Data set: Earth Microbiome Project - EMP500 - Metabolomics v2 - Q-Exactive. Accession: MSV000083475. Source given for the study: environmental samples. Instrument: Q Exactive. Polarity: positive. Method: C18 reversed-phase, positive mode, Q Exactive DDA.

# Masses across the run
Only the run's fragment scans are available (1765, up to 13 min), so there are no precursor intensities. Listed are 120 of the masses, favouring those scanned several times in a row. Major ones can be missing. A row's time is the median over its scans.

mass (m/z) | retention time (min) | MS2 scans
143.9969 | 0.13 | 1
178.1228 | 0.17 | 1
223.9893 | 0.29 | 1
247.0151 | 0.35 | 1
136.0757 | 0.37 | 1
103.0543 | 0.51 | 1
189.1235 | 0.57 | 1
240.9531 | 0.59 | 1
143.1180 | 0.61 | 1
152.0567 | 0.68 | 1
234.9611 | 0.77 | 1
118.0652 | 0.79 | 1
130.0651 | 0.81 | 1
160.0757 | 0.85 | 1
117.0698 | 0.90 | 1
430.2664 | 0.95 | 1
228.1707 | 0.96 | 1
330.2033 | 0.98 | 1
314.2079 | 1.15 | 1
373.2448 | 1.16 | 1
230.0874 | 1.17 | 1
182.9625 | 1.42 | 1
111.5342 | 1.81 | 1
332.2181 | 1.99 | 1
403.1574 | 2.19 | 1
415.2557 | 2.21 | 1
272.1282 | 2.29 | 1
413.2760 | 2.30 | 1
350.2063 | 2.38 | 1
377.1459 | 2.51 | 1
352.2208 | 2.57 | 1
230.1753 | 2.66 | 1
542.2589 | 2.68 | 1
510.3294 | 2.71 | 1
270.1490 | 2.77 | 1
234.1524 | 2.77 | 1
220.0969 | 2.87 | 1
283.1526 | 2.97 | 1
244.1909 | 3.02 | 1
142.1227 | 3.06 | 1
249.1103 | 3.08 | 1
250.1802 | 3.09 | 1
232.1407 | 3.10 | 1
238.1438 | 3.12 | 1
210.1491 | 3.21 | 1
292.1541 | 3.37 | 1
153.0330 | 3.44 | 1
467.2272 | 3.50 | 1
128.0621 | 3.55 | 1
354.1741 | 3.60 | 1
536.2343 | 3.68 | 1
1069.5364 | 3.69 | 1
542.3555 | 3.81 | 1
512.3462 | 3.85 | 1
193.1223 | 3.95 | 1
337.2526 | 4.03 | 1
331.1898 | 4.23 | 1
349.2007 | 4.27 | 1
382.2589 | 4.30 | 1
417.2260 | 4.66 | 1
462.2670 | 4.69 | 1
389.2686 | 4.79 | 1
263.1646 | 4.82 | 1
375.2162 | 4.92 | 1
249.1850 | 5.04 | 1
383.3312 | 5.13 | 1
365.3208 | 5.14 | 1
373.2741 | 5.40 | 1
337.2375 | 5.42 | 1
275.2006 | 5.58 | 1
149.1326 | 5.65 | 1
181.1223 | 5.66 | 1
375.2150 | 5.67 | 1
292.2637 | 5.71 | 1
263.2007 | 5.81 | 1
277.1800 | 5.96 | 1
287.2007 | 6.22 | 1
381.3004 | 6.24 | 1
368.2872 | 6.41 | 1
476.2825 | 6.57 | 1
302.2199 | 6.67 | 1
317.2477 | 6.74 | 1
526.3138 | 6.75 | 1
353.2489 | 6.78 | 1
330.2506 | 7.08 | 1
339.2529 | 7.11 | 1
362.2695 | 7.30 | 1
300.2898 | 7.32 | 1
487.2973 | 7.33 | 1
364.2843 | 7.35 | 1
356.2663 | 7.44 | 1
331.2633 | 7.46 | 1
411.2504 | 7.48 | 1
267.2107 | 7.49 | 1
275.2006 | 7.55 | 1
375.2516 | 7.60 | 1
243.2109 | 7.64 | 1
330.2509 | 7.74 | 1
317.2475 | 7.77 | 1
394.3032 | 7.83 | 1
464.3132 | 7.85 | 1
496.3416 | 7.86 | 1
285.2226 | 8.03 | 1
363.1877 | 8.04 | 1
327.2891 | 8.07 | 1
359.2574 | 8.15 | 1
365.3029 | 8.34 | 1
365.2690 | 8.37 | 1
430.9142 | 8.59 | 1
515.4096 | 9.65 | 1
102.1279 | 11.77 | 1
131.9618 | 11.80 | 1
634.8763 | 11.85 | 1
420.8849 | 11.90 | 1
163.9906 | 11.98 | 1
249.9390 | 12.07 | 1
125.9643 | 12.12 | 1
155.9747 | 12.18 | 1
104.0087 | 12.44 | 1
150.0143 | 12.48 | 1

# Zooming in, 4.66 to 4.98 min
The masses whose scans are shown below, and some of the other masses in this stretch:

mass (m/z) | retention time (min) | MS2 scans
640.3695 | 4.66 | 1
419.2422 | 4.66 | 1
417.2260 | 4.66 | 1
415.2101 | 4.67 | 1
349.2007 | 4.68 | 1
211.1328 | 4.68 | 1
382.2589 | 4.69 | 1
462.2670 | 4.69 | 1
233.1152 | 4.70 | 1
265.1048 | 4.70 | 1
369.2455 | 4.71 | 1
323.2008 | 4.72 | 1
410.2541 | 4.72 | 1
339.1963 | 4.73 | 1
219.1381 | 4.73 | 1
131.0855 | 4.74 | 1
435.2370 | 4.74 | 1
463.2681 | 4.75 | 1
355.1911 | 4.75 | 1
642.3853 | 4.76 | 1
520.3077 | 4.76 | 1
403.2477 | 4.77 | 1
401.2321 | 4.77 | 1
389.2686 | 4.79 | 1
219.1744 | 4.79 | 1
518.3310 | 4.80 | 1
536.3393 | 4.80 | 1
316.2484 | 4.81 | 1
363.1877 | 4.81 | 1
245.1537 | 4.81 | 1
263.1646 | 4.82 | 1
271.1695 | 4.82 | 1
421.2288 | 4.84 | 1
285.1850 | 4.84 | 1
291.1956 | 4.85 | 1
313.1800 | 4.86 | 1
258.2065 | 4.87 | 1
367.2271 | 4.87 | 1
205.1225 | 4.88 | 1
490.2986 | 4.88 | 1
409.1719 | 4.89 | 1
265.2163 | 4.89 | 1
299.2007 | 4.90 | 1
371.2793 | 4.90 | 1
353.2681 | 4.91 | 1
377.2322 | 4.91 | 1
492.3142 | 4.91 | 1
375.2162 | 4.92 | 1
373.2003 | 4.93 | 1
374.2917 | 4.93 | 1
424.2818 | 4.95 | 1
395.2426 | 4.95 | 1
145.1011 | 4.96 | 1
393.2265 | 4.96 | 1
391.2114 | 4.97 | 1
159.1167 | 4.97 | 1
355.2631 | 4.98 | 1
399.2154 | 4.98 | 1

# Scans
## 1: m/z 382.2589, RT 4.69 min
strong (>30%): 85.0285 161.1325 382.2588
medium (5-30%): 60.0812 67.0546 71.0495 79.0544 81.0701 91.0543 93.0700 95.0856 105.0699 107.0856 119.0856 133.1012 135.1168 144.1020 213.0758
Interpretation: Level 3: CAR 14:3;O | C21H35NO5 | [M+H]+.
Peaks: 60.0812 C3H10N+ | 67.0546 C5H7+ | 71.0495 C4H7O+ | 79.0544 C6H7+ | 81.0701 C6H9+ | 85.0285 C4H5O2+ | 91.0543 C7H7+ | 93.0700 C7H9+ | 95.0856 C7H11+ | 105.0699 C8H9+ | 107.0856 C8H11+ | 119.0856 C9H11+ | 135.1168 C10H15+ | 144.1020 C7H14NO2+ | 161.1325 C12H17+ | 213.0758 C10H13O5+ | 382.2588 precursor

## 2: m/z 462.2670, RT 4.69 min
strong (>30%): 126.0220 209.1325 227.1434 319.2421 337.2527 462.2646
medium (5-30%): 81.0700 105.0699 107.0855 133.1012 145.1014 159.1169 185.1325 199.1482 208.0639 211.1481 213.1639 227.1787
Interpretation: Tentative composition C26H40NO4S+.
Peaks: 81.0700 C6H9+ | 105.0699 C8H9+ | 107.0855 C8H11+ | 126.0220 C2H8NO3S+ | 145.1014 C11H13+ | 159.1169 C12H15+ | 185.1325 C14H17+ | 199.1482 C15H19+ | 208.0639 C7H14NO4S+ | 209.1325 C16H17+ | 211.1481 C16H19+ | 213.1639 C16H21+ | 227.1434 C16H19O+ | 227.1787 C17H23+ | 319.2421 C24H31+ | 337.2527 C24H33O+ | 462.2646 precursor

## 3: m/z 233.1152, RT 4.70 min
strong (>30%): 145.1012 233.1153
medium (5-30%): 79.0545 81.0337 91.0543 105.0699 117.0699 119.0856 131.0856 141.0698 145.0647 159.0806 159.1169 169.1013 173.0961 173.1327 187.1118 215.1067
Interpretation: Ion formula C12H18NaO3+; adduct and structure open. This ion alone may not settle the call.
Peaks: 79.0545 C6H7+ | 81.0337 C5H5O+ | 91.0543 C7H7+ | 105.0699 C8H9+ | 117.0699 C9H9+ | 119.0856 C9H11+ | 141.0698 C11H9+ | 145.0647 C10H9O+ | 145.1012 C11H13+ | 159.0806 C11H11O+ | 159.1169 C12H15+ | 173.0961 C12H13O+ | 233.1153 precursor

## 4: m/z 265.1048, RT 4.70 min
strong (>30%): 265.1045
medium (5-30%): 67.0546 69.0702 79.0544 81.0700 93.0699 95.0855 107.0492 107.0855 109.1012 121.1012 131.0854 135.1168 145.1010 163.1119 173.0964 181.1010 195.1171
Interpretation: C12H18NaO5+; most likely C12H18O5 as [M+Na]+. No structure assigned.
Peaks: 67.0546 C5H7+ | 69.0702 C5H9+ | 79.0544 C6H7+ | 81.0700 C6H9+ | 93.0699 C7H9+ | 95.0855 C7H11+ | 107.0492 C7H7O+ | 107.0855 C8H11+ | 109.1012 C8H13+ | 121.1012 C9H13+ | 135.1168 C10H15+ | 145.1010 C11H13+ | 163.1119 C11H15O+ | 173.0964 C12H13O+ | 265.1045 precursor

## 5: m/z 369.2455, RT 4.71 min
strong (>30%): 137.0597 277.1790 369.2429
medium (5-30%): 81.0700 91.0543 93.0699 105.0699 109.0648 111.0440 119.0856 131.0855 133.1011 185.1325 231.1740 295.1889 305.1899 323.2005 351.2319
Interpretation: Tentative composition C24H33O3+.
Peaks: 81.0700 C6H9+ | 91.0543 C7H7+ | 93.0699 C7H9+ | 105.0699 C8H9+ | 109.0648 C7H9O+ | 111.0440 C6H7O2+ | 119.0856 C9H11+ | 137.0597 C8H9O2+ | 185.1325 C14H17+ | 231.1740 C16H23O+ | 277.1790 C17H25O3+ loss of C7H8 | 305.1899 C22H25O+ | 323.2005 C22H27O2+ loss of C2H6O | 351.2319 C24H31O2+ loss of H2O | 369.2429 precursor

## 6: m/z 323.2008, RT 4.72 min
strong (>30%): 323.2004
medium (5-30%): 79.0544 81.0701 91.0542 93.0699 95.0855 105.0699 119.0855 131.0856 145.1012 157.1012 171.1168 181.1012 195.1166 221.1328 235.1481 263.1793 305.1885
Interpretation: Ion formula C22H27O2+; adduct and structure open.
Peaks: 79.0544 C6H7+ | 81.0701 C6H9+ | 91.0542 C7H7+ | 93.0699 C7H9+ | 95.0855 C7H11+ | 105.0699 C8H9+ | 119.0855 C9H11+ | 145.1012 C11H13+ | 157.1012 C12H13+ | 171.1168 C13H15+ | 181.1012 C14H13+ | 195.1166 C15H15+ | 221.1328 C17H17+ | 235.1481 C18H19+ loss of C4H8O2 | 263.1793 C20H23+ loss of C2H4O2 | 323.2004 precursor

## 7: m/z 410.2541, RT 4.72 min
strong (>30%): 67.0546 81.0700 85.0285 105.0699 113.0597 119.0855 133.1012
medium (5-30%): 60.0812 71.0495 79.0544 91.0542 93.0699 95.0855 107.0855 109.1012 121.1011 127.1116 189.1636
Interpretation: CAR 15:4;O2, C22H35NO6, [M+H]+; acylcarnitine by its class-specific fragments.
Peaks: 60.0812 C3H10N+ | 67.0546 C5H7+ | 71.0495 C4H7O+ | 79.0544 C6H7+ | 81.0700 C6H9+ | 85.0285 C4H5O2+ | 91.0542 C7H7+ | 93.0699 C7H9+ | 95.0855 C7H11+ | 105.0699 C8H9+ | 107.0855 C8H11+ | 109.1012 C8H13+ | 113.0597 C6H9O2+ | 119.0855 C9H11+ | 121.1011 C9H13+ | 127.1116 C8H15O+ | 189.1636 C14H21+

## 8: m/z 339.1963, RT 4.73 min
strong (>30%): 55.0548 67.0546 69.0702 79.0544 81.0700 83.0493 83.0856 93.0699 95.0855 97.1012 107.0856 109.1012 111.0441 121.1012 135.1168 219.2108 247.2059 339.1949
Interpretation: Tentative composition C22H27O3+. This scan alone may not settle the call.
Peaks: 55.0548 C4H7+ | 67.0546 C5H7+ | 69.0702 C5H9+ | 79.0544 C6H7+ | 81.0700 C6H9+ | 83.0493 C5H7O+ | 83.0856 C6H11+ | 93.0699 C7H9+ | 95.0855 C7H11+ | 97.1012 C7H13+ | 107.0856 C8H11+ | 109.1012 C8H13+ | 111.0441 C6H7O2+ | 121.1012 C9H13+ | 135.1168 C10H15+ | 339.1949 precursor

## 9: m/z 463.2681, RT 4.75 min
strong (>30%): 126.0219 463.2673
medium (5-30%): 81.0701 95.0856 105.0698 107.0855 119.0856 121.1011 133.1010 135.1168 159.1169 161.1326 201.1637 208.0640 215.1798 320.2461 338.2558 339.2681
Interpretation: Low-mass fragments fit 161.1326 C12H17+, 159.1169 C12H15+, 135.1168 C10H15+, 121.1011 C9H13+, 119.0856 C9H11+, 107.0855 C8H11+, 105.0698 C8H9+, 95.0856 C7H11+, 81.0701 C6H9+.

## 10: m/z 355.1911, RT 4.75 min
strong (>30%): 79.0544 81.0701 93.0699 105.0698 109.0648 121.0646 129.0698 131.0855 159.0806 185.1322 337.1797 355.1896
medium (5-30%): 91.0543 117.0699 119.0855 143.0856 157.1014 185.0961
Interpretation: Ion formula C22H27O4+; adduct and structure open.
Peaks: 79.0544 C6H7+ | 81.0701 C6H9+ | 91.0543 C7H7+ | 93.0699 C7H9+ | 105.0698 C8H9+ | 109.0648 C7H9O+ | 117.0699 C9H9+ | 119.0855 C9H11+ | 121.0646 C8H9O+ | 129.0698 C10H9+ | 143.0856 C11H11+ | 157.1014 C12H13+ | 159.0806 C11H11O+ | 185.0961 C13H13O+ | 185.1322 C14H17+ | 337.1797 C22H25O3+ loss of H2O | 355.1896 precursor

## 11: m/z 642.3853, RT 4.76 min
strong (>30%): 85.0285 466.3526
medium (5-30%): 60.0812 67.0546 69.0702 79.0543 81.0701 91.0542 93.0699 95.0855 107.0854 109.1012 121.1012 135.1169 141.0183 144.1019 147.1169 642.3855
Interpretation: C33H56NO11+; most likely C33H55NO11 as [M+H]+. No structure assigned.
Peaks: 60.0812 C3H10N+ | 67.0546 C5H7+ | 69.0702 C5H9+ | 79.0543 C6H7+ | 81.0701 C6H9+ | 85.0285 C4H5O2+ | 91.0542 C7H7+ | 93.0699 C7H9+ | 95.0855 C7H11+ | 107.0854 C8H11+ | 109.1012 C8H13+ | 121.1012 C9H13+ | 135.1169 C10H15+ | 141.0183 C6H5O4+ | 144.1019 C7H14NO2+ | 147.1169 C11H15+ | 466.3526 C27H48NO5+ | 642.3855 precursor

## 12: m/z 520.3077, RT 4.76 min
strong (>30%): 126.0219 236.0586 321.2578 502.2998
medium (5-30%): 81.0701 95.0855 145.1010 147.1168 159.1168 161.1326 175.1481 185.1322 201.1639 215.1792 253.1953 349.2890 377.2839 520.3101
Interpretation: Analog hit: (((7a,12b)-7,12-dihydroxy-24-oxocholan-24-yl)amino)ethanesulfonic acid | CC(CCC(=O)NCCS(=O)(=O)O)C1CCC2C3C(O)CC4CCCCC4(C)C3CC(O)C12C | [M+H-2H2O]+ | delta +56.0262 | +C3H4O. Ion formula C29H46NO5S+. Treat the relationship as a lead only.
Peaks: 81.0701 C6H9+ | 95.0855 C7H11+ | 126.0219 C2H8NO3S+ | 145.1010 C11H13+ | 147.1168 C11H15+ | 159.1168 C12H15+ | 161.1326 C12H17+ | 175.1481 C13H19+ | 185.1322 C14H17+ | 201.1639 C15H21+ | 215.1792 C16H23+ | 321.2578 C24H33+ | 377.2839 C27H37O+ | 520.3101 precursor

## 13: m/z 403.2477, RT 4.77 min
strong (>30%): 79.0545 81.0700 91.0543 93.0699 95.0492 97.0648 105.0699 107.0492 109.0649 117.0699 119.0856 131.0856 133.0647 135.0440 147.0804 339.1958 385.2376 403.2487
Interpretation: Tentatively Gamabufotalin, CC12CCC(O)CC1CCC1C2C(O)CC2(C)C(c3ccc(=O)oc3)CCC12O (C24H34O5, [M+H]+). This scan alone may not settle the call.
Peaks: 79.0545 C6H7+ | 81.0700 C6H9+ | 91.0543 C7H7+ | 93.0699 C7H9+ | 95.0492 C6H7O+ | 97.0648 C6H9O+ | 105.0699 C8H9+ | 107.0492 C7H7O+ | 109.0649 C7H9O+ | 117.0699 C9H9+ | 119.0856 C9H11+ | 133.0647 C9H9O+ | 135.0440 C8H7O2+ | 147.0804 C10H11O+ | 339.1958 C22H27O3+ | 385.2376 C24H33O4+ loss of H2O | 403.2487 precursor
Possible structures for C24H34O5 [M+H]+ (probability): Gamabufotalin, CC12CCC(O)CC1CCC1C2C(O)CC2(C)C(c3ccc(=O)oc3)CCC12O 0.56 | not listed 0.44

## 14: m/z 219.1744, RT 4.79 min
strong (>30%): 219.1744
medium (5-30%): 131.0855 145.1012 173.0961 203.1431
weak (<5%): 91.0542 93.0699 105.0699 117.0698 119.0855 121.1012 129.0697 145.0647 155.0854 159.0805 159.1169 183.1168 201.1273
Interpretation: Ion formula C15H23O+; adduct and structure open.
Peaks: 91.0542 C7H7+ | 93.0699 C7H9+ | 105.0699 C8H9+ | 117.0698 C9H9+ | 119.0855 C9H11+ | 121.1012 C9H13+ loss of C6H10O | 145.1012 C11H13+ loss of C4H10O | 159.1169 C12H15+ loss of C3H8O | 203.1431 C14H19O+ loss of CH4 | 219.1744 precursor

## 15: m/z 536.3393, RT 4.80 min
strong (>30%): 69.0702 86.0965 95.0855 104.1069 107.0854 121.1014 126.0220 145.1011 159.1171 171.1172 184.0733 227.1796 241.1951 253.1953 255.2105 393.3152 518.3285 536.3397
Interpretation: Precursor ion composition C30H50NO5S+; no structure assigned.
Peaks: 69.0702 C5H9+ | 86.0965 C5H12N+ | 95.0855 C7H11+ | 104.1069 C5H14NO+ | 107.0854 C8H11+ | 121.1014 C9H13+ | 126.0220 C2H8NO3S+ | 145.1011 C11H13+ | 159.1171 C12H15+ | 171.1172 C13H15+ | 227.1796 C17H23+ | 241.1951 C18H25+ | 253.1953 C19H25+ | 255.2105 C19H27+ | 393.3152 C28H41O+ | 518.3285 C30H48NO4S+ loss of H2O | 536.3397 precursor

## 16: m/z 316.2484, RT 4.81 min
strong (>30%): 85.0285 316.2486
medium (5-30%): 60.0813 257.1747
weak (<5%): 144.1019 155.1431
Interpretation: CAR 10:0, C17H33NO4, [M+H]+ (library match).
Peaks: 60.0813 C3H10N+ | 85.0285 C4H5O2+ | 144.1019 C7H14NO2+ | 155.1431 C10H19O+ | 257.1747 C14H25O4+ loss of C3H9N | 316.2486 precursor

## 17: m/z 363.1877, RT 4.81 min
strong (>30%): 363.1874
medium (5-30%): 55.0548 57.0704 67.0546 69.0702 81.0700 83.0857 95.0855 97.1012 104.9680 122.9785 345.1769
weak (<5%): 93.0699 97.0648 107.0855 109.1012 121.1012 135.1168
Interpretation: Precursor loses H2O to 345.1769. Low-mass fragments fit 135.1168 C10H15+, 121.1012 C9H13+, 109.1012 C8H13+, 107.0855 C8H11+, 97.1012 C7H13+, 97.0648 C6H9O+, 95.0855 C7H11+, 93.0699 C7H9+, 83.0857 C6H11+, 81.0700 C6H9+, 69.0702 C5H9+, 67.0546 C5H7+, 57.0704 C4H9+, 55.0548 C4H7+.

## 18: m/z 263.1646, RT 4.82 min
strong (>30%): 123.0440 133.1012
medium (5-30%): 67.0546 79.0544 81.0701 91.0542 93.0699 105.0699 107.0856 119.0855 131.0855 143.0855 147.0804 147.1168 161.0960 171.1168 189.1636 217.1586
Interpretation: Ion formula C16H23O3+; adduct and structure open. This scan alone may not settle the call.
Peaks: 67.0546 C5H7+ | 79.0544 C6H7+ | 81.0701 C6H9+ | 91.0542 C7H7+ | 93.0699 C7H9+ | 105.0699 C8H9+ | 107.0856 C8H11+ | 119.0855 C9H11+ | 123.0440 C7H7O2+ | 143.0855 C11H11+ | 147.0804 C10H11O+ | 147.1168 C11H15+ | 161.0960 C11H13O+ | 171.1168 C13H15+ loss of C3H8O3 | 189.1636 C14H21+ loss of C2H2O3 | 217.1586 C15H21O+ loss of CH2O2

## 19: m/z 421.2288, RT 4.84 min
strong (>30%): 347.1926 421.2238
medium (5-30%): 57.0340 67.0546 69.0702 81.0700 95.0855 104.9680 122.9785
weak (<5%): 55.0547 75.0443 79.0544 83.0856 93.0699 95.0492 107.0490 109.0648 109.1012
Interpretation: Low-mass fragments fit 109.1012 C8H13+, 109.0648 C7H9O+, 95.0855 C7H11+, 93.0699 C7H9+, 83.0856 C6H11+, 81.0700 C6H9+, 79.0544 C6H7+, 75.0443 C3H7O2+, 69.0702 C5H9+, 67.0546 C5H7+, 57.0340 C3H5O+, 55.0547 C4H7+.

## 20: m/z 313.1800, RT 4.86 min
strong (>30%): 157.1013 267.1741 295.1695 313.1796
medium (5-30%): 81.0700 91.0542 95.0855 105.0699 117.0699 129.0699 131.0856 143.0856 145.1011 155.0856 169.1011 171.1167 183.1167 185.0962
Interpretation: Level 3: related to the [M+H-H2O]+ ion of Aldosterone, CC12CCC(=O)C=C1CCC1C2C(O)CC2(C=O)C(C(=O)CO)CCC12, with -CH2O (-30.0106 Da). Ion formula C20H25O3+. Treat the relationship as a lead only.
Peaks: 81.0700 C6H9+ | 91.0542 C7H7+ | 95.0855 C7H11+ | 105.0699 C8H9+ | 117.0699 C9H9+ | 129.0699 C10H9+ | 143.0856 C11H11+ | 145.1011 C11H13+ | 155.0856 C12H11+ | 157.1013 C12H13+ | 169.1011 C13H13+ | 183.1167 C14H15+ | 267.1741 C19H23O+ loss of CH2O2 | 295.1695 C20H23O2+ loss of H2O | 313.1796 precursor

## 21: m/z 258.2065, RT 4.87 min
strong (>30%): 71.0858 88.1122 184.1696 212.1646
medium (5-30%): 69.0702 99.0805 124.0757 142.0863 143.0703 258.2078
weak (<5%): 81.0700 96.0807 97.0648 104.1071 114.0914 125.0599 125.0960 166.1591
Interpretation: C14H28NO3+; most likely C14H27NO3 as [M+H]+. No structure assigned. Class: Fatty Acyls.
Peaks: 69.0702 C5H9+ | 71.0858 C5H11+ | 88.1122 C5H14N+ | 99.0805 C6H11O+ | 124.0757 C7H10NO+ | 142.0863 C7H12NO2+ | 143.0703 C7H11O3+ | 184.1696 C11H22NO+ loss of C3H6O2 | 212.1646 C12H22NO2+ loss of C2H6O | 258.2078 precursor
Possible structures for C14H27NO3 [M+H]+ (probability): 9-oxo-9-(pentylamino)nonanoic acid, CCCCCNC(=O)CCCCCCCC(=O)O 0.08 | CCCCCNC(=O)CCCCCC(=O)OCC (in silico) 0.07 | 7-(heptylamino)-7-oxoheptanoic acid, CCCCCCCNC(=O)CCCCCC(=O)O 0.03 | not listed 0.82

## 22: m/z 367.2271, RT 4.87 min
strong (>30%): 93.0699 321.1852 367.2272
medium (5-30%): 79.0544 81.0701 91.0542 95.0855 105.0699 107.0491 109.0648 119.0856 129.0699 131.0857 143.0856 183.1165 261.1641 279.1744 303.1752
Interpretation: Ion formula C24H31O3+; adduct and structure open.
Peaks: 79.0544 C6H7+ | 81.0701 C6H9+ | 91.0542 C7H7+ | 93.0699 C7H9+ | 95.0855 C7H11+ | 105.0699 C8H9+ | 107.0491 C7H7O+ | 109.0648 C7H9O+ | 119.0856 C9H11+ | 129.0699 C10H9+ | 143.0856 C11H11+ | 183.1165 C14H15+ | 261.1641 C20H21+ | 279.1744 C20H23O+ loss of C4H8O2 | 303.1752 C22H23O+ | 321.1852 C22H25O2+ loss of C2H6O | 367.2272 precursor

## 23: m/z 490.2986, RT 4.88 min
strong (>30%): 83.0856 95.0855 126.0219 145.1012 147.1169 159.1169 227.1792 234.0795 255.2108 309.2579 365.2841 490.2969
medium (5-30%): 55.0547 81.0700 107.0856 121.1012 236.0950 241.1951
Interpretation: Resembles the [M+H-2H2O]+ spectrum of (((7a,12b)-7,12-dihydroxy-24-oxocholan-24-yl)amino)ethanesulfonic acid (CC(CCC(=O)NCCS(=O)(=O)O)C1CCC2C3C(O)CC4CCCCC4(C)C3CC(O)C12C, m/z 464.2829); the precursor differs by +C2H2. Ion formula C28H44NO4S+. The formula is firmer than the structure.
Peaks: 55.0547 C4H7+ | 81.0700 C6H9+ | 83.0856 C6H11+ | 95.0855 C7H11+ | 107.0856 C8H11+ | 121.1012 C9H13+ | 126.0219 C2H8NO3S+ | 145.1012 C11H13+ | 147.1169 C11H15+ | 159.1169 C12H15+ | 227.1792 C17H23+ | 234.0795 C9H16NO4S+ | 241.1951 C18H25+ | 255.2108 C19H27+ | 365.2841 C26H37O+ | 490.2969 precursor

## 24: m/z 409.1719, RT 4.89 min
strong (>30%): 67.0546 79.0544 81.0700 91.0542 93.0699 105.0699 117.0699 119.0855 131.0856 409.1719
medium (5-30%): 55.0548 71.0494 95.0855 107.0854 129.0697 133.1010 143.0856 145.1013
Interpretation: Candidate ion formulas, none certain: C17H29O11+, score 0.17. Low-mass fragments fit 145.1013 C11H13+, 143.0856 C11H11+, 129.0697 C10H9+, 119.0855 C9H11+, 117.0699 C9H9+, 107.0854 C8H11+, 105.0699 C8H9+, 95.0855 C7H11+, 93.0699 C7H9+, 91.0542 C7H7+, 81.0700 C6H9+, 79.0544 C6H7+, 71.0494 C4H7O+, 67.0546 C5H7+, 55.0548 C4H7+. Commonly read as 91.0542 (benzyl or tropylium), though other structures fit.

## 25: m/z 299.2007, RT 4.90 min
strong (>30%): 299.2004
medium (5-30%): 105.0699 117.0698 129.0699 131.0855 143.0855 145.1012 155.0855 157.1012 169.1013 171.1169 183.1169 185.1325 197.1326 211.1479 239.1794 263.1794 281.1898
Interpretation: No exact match. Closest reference: FA 20:5;O ([M+H-H2O]+ 301.2162), shifted by -2.0157 (-H2). That gives C20H27O2+. The scaffold is a hypothesis.
Peaks: 105.0699 C8H9+ | 117.0698 C9H9+ | 129.0699 C10H9+ | 143.0855 C11H11+ | 145.1012 C11H13+ | 155.0855 C12H11+ | 157.1012 C12H13+ | 169.1013 C13H13+ | 171.1169 C13H15+ | 183.1169 C14H15+ | 185.1325 C14H17+ | 197.1326 C15H17+ | 239.1794 C18H23+ loss of C2H4O2 | 263.1794 C20H23+ loss of 2 H2O | 281.1898 C20H25O+ loss of H2O | 299.2004 precursor

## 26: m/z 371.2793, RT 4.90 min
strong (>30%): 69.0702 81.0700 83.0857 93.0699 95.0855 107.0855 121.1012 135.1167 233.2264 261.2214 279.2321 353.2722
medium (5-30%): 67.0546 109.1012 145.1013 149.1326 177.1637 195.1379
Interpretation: Ion formula C21H39O5+; adduct and structure open.
Peaks: 67.0546 C5H7+ | 69.0702 C5H9+ | 81.0700 C6H9+ | 83.0857 C6H11+ | 93.0699 C7H9+ | 95.0855 C7H11+ | 107.0855 C8H11+ | 109.1012 C8H13+ | 121.1012 C9H13+ | 135.1167 C10H15+ | 145.1013 C11H13+ | 149.1326 C11H17+ | 177.1637 C13H21+ | 195.1379 C12H19O2+ | 233.2264 C17H29+ | 261.2214 C18H29O+ | 279.2321 C18H31O2+ loss of C3H8O3

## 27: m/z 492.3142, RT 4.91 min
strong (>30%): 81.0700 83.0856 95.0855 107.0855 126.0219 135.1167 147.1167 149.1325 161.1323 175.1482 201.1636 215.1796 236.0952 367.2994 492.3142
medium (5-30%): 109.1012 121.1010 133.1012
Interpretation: Level 4: C28H46NO4S+.
Peaks: 81.0700 C6H9+ | 83.0856 C6H11+ | 95.0855 C7H11+ | 107.0855 C8H11+ | 109.1012 C8H13+ | 121.1010 C9H13+ | 126.0219 C2H8NO3S+ | 135.1167 C10H15+ | 147.1167 C11H15+ | 149.1325 C11H17+ | 161.1323 C12H17+ | 175.1482 C13H19+ | 201.1636 C15H21+ | 215.1796 C16H23+ | 236.0952 C9H18NO4S+ | 367.2994 C26H39O+ | 492.3142 precursor

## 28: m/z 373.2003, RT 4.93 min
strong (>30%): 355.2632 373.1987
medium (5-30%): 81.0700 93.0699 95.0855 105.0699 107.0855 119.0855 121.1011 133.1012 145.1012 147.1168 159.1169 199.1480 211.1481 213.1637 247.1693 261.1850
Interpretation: Precursor loses C6H10O5 to 211.1481. Low-mass fragments fit 159.1169 C12H15+, 147.1168 C11H15+, 145.1012 C11H13+, 121.1011 C9H13+, 119.0855 C9H11+, 107.0855 C8H11+, 105.0699 C8H9+, 95.0855 C7H11+, 93.0699 C7H9+, 81.0700 C6H9+.

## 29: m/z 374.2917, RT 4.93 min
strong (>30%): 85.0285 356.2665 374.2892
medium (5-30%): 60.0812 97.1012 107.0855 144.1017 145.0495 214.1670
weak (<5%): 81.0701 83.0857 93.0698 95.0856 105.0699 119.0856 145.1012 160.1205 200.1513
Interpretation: Fragments are those of a acylcarnitine. Mass fits CAR 13:0;O, C20H39NO5, as [M+H]+.
Peaks: 60.0812 C3H10N+ | 81.0701 C6H9+ | 83.0857 C6H11+ | 85.0285 C4H5O2+ | 93.0698 C7H9+ | 95.0856 C7H11+ | 97.1012 C7H13+ | 105.0699 C8H9+ | 107.0855 C8H11+ | 119.0856 C9H11+ | 144.1017 C7H14NO2+ | 145.0495 C6H9O4+ | 145.1012 C11H13+ | 374.2892 precursor

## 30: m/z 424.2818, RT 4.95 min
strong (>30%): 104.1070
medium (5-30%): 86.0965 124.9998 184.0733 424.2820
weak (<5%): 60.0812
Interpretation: Tentatively the lipid LPC O-12:1 (C20H42NO6P, [M+H]+).
Peaks: 60.0812 C3H10N+ | 86.0965 C5H12N+ | 104.1070 C5H14NO+ | 124.9998 C2H6O4P+ | 184.0733 C5H15NO4P+ | 424.2820 precursor

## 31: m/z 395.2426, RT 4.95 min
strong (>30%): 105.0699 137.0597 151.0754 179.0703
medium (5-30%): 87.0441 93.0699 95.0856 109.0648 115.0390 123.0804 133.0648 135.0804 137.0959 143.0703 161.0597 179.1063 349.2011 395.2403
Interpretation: Tentative composition C22H35O6+.
Peaks: 87.0441 C4H7O2+ | 93.0699 C7H9+ | 95.0856 C7H11+ | 105.0699 C8H9+ | 109.0648 C7H9O+ | 115.0390 C5H7O3+ | 123.0804 C8H11O+ | 133.0648 C9H9O+ | 135.0804 C9H11O+ | 137.0597 C8H9O2+ | 137.0959 C9H13O+ | 143.0703 C7H11O3+ | 151.0754 C9H11O2+ | 161.0597 C10H9O2+ | 179.0703 C10H11O3+ | 179.1063 C11H15O2+ | 349.2011 C20H29O5+ loss of C2H6O | 395.2403 precursor

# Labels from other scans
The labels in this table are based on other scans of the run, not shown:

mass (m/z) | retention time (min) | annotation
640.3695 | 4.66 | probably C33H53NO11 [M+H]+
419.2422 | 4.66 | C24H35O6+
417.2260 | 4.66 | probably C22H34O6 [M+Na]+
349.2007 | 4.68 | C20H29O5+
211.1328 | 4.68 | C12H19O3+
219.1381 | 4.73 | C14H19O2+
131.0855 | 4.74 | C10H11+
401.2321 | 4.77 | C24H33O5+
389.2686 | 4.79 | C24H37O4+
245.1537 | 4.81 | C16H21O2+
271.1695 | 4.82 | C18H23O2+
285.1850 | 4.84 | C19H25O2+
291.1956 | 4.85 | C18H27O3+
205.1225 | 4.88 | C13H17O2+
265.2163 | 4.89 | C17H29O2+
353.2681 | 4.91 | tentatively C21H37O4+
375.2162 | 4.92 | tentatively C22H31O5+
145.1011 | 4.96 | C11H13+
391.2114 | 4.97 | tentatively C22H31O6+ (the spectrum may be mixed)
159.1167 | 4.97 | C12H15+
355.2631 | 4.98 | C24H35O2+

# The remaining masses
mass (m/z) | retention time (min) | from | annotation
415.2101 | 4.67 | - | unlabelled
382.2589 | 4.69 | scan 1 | CAR 14:3;O, C21H35NO5 [M+H]+
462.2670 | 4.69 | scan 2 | tentatively C26H40NO4S+
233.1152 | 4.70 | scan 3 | probably C12H18NaO3+
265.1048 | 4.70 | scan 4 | probably C12H18O5 [M+Na]+
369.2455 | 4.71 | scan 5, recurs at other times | tentatively C24H33O3+ (perhaps background, or a peak's tail)
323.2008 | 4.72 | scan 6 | C22H27O2+
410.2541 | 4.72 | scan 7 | CAR 15:4;O2, C22H35NO6 [M+H]+
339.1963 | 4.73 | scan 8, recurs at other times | tentatively C22H27O3+ (perhaps background, or a peak's tail)
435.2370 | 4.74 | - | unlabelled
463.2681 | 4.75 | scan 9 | unlabelled
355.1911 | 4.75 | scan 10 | C22H27O4+
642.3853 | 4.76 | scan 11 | probably C33H55NO11 [M+H]+
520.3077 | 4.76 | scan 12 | C29H46NO5S+
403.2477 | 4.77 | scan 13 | tentatively Gamabufotalin, C24H34O5 [M+H]+
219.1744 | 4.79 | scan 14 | C15H23O+
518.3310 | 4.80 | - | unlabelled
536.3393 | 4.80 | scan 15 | C30H50NO5S+
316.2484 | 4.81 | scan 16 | putatively CAR 10:0, C17H33NO4 [M+H]+
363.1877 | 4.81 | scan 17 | unlabelled
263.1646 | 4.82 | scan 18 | probably C16H23O3+
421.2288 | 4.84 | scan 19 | unlabelled
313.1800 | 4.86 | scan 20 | C20H25O3+
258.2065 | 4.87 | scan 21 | probably C14H27NO3 [M+H]+
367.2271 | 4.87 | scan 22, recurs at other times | C24H31O3+ (perhaps background, or a peak's tail)
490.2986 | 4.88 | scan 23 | C28H44NO4S+
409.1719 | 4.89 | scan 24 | unlabelled
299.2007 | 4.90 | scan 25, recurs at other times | C20H27O2+ (perhaps background, or a peak's tail)
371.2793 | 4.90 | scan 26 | C21H39O5+
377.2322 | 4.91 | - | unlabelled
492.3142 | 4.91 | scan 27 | C28H46NO4S+
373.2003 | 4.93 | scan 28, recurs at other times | unlabelled (perhaps background, or a peak's tail)
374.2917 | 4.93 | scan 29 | CAR 13:0;O, C20H39NO5 [M+H]+
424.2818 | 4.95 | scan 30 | tentatively LPC O-12:1, C20H42NO6P [M+H]+
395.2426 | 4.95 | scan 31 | tentatively C22H35O6+
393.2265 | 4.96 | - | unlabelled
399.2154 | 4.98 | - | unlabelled